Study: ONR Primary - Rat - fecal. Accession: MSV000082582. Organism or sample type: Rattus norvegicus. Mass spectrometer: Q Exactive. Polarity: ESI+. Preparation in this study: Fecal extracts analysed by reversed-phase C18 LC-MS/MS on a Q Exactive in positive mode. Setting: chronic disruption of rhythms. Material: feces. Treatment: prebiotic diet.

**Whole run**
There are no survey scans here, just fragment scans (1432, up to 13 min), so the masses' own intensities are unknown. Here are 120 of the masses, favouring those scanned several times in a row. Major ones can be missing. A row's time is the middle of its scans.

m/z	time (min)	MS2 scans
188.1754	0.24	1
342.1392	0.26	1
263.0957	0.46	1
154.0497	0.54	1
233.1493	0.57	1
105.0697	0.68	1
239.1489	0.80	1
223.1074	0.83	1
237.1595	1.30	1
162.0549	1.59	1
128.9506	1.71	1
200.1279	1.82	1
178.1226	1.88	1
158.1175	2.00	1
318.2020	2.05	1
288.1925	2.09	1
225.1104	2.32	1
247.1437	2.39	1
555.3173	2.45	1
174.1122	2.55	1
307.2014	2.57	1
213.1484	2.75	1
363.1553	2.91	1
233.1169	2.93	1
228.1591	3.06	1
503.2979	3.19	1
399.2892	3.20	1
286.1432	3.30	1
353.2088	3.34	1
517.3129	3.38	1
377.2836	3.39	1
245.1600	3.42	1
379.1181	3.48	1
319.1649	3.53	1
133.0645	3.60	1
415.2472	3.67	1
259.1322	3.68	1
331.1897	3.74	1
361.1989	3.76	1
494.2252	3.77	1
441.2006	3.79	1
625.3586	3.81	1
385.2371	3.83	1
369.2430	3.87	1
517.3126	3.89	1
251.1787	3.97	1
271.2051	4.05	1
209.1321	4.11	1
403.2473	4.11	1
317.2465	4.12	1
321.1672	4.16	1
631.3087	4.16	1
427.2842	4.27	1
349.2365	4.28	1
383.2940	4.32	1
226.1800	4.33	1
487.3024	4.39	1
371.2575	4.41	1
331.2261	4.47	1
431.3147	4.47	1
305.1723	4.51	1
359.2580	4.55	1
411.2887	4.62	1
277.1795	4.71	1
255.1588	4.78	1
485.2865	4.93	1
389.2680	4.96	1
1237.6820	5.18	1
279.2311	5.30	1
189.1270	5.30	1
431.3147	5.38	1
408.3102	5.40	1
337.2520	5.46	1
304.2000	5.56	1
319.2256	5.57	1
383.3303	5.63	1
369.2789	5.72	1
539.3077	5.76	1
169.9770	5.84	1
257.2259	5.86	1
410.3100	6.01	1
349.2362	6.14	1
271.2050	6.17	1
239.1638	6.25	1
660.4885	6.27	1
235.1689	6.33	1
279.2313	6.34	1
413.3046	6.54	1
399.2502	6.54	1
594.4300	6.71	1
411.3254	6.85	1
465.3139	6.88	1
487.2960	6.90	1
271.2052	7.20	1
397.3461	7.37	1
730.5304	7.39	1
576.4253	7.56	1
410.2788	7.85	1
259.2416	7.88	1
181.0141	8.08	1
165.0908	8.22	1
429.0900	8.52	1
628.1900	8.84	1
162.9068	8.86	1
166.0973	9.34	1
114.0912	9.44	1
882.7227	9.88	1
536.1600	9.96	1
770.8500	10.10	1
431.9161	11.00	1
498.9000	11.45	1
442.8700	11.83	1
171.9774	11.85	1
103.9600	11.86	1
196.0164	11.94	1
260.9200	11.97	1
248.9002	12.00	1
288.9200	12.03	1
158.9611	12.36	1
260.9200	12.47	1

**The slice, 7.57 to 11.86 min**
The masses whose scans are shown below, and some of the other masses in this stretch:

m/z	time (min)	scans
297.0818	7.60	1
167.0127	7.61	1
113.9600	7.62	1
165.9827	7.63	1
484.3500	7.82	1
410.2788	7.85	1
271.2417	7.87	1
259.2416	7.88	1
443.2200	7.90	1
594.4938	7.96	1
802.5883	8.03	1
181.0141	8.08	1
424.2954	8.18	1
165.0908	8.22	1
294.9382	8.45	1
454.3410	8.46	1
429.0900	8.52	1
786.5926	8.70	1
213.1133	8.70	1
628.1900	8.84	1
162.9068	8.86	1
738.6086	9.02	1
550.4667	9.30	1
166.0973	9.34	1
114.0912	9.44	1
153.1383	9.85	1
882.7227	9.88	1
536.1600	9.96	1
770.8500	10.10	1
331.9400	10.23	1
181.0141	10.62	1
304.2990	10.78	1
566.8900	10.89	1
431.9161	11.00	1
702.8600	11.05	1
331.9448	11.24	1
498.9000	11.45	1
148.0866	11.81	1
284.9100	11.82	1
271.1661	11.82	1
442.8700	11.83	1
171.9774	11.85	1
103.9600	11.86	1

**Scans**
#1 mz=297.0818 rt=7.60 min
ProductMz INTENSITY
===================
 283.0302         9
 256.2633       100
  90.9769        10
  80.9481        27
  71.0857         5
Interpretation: Likely metal adduct ion. This scan alone may not settle the call.

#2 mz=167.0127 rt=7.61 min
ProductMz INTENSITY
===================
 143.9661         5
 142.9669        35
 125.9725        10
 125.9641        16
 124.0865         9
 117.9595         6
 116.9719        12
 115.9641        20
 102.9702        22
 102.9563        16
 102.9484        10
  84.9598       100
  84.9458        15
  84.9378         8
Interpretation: Likely inorganic or metal-containing ion.

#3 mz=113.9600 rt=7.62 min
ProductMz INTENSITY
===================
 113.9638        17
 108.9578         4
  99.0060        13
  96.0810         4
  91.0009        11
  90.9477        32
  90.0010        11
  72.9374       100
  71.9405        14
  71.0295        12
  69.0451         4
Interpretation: Likely inorganic or metal-containing ion.

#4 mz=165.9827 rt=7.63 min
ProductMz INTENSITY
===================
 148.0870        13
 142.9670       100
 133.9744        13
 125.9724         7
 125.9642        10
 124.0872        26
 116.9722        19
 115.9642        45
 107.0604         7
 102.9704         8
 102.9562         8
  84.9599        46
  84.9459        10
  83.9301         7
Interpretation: Likely inorganic or metal-containing ion.

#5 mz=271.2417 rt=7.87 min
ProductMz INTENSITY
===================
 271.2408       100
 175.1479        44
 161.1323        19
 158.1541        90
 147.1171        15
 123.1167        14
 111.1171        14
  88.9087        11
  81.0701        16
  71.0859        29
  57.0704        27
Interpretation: Fragments: 175.1479 C13H19+, 71.0859 C5H11+, 57.0704 C4H9+. The ion is C20H31+.
Candidates for C20H30 [M+H]+, with the chance of each:
  Abietatriene, CC(C)c1ccc2c(c1)CCC1C(C)(C)CCCC21C: 0.13
  other: 0.87

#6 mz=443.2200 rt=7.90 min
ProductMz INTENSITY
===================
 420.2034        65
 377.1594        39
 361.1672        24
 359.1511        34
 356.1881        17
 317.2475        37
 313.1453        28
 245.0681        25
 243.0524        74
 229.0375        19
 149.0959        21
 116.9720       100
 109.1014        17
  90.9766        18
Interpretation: Fragments with one fitting formula: 149.0959 C10H13O+, 109.1014 C8H13+. No formula scored well. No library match.

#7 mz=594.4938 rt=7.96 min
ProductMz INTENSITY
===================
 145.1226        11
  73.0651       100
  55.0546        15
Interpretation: Ion formula probably C32H68NO8+.
Candidates for C32H64O8 [M+NH4]+, with the chance of each:
  1,6,11,16,21,26,31,36-octaoxacyclotetracontane, C1CCOCCCCOCCCCOCCCCOCCCCOCCCCOCCCCOCCCCOC1: 0.32
  other: 0.68

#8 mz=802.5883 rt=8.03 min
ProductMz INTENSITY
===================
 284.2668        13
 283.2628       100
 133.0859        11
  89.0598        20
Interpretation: Assigned ions: 283.2628 C18H35O2+, 133.0859 C6H13O3+, 89.0598 C4H9O2+. Likely CCCCCCCCCCCCCCCC(=O)OCCOCCOCCOCCOCCOCCOCCOCCOCCOCCOCCOCCO or a close isomer (C40H80O14, [M+NH4]+). Class: Fatty Acyls.

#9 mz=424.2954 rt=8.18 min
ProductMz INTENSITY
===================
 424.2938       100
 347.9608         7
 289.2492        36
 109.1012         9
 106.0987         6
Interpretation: Ion formula probably C26H38N3O2+. This scan alone may not settle the call.

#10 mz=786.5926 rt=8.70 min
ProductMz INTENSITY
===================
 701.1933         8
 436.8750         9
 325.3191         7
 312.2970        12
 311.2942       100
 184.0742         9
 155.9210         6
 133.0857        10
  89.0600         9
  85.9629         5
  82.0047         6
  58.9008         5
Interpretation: Fragments with one fitting formula: 133.0857 C6H13O3+, 89.0600 C4H9O2+. No formula scored well. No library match.

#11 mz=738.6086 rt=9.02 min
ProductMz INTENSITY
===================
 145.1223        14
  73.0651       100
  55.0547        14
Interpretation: Candidate ion formulas, none certain: C40H84NO10+ 0.51. Assuming C40H84NO10+: assigned product ions: 145.1223 C8H17O2+, 73.0651 C4H9O+, 55.0547 C4H7+. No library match.

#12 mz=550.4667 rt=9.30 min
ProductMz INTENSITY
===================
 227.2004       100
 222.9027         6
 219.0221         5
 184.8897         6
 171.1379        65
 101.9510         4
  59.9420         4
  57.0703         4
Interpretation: Candidate ion formulas, none certain: C30H64NO7+ 0.81. Assuming C30H64NO7+: assigned product ions: 227.2004 C14H27O2+, 171.1379 C10H19O2+, 57.0703 C4H9+. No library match.

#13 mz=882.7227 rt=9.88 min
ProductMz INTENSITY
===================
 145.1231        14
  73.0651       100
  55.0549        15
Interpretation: Fragments with one fitting formula: 73.0651 C4H9O+, 55.0549 C4H7+. No formula scored well. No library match.

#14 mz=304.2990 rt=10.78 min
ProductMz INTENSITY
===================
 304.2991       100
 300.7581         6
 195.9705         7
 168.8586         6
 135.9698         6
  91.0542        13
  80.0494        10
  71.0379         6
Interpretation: Assigned product ions: 91.0542 C7H7+, 80.0494 C5H6N+. The ion is C21H38N+.

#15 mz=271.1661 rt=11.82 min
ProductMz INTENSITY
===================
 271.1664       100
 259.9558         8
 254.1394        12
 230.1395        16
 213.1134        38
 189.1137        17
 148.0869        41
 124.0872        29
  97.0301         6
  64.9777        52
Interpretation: Mass differences fit NH3 to 254.1394. The ion is C14H19N6+. This ion alone may not settle the call.

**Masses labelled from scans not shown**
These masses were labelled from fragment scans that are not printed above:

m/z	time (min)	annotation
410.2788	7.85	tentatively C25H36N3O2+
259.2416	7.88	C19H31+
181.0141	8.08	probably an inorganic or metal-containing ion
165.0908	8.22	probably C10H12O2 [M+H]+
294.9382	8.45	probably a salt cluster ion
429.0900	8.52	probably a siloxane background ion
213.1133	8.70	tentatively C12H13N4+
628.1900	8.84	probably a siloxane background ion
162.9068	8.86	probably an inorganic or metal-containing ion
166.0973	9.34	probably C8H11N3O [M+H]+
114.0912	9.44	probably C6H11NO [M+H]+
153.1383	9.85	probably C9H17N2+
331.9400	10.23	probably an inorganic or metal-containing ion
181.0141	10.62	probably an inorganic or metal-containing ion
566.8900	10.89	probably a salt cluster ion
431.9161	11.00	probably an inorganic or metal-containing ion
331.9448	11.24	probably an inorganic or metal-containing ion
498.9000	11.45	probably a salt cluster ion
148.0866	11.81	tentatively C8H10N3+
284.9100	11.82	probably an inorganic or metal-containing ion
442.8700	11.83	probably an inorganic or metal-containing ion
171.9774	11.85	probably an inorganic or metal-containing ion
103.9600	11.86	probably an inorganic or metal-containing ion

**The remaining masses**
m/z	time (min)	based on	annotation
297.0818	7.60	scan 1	probably a metal adduct ion
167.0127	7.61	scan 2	probably an inorganic or metal-containing ion
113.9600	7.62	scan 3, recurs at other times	probably an inorganic or metal-containing ion (perhaps background, or a peak's tail)
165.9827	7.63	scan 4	probably an inorganic or metal-containing ion
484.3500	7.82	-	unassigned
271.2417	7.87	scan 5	C20H31+
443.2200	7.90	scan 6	unassigned
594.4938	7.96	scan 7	tentatively C32H68NO8+
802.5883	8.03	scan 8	likely CCCCCCCCCCCCCCCC(=O)OCCOCCOCCOCCOCCOCCOCCOCCOCCOCCOCCOCCO or an isomer, C40H80O14 [M+NH4]+, usually a lab contaminant
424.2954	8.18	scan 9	tentatively C26H38N3O2+
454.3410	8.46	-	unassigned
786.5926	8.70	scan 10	unassigned
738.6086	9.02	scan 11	unassigned
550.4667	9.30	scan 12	unassigned
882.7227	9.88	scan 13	unassigned
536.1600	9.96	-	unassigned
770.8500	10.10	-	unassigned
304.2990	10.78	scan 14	probably C21H38N+
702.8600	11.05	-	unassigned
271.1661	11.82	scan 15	probably C14H19N6+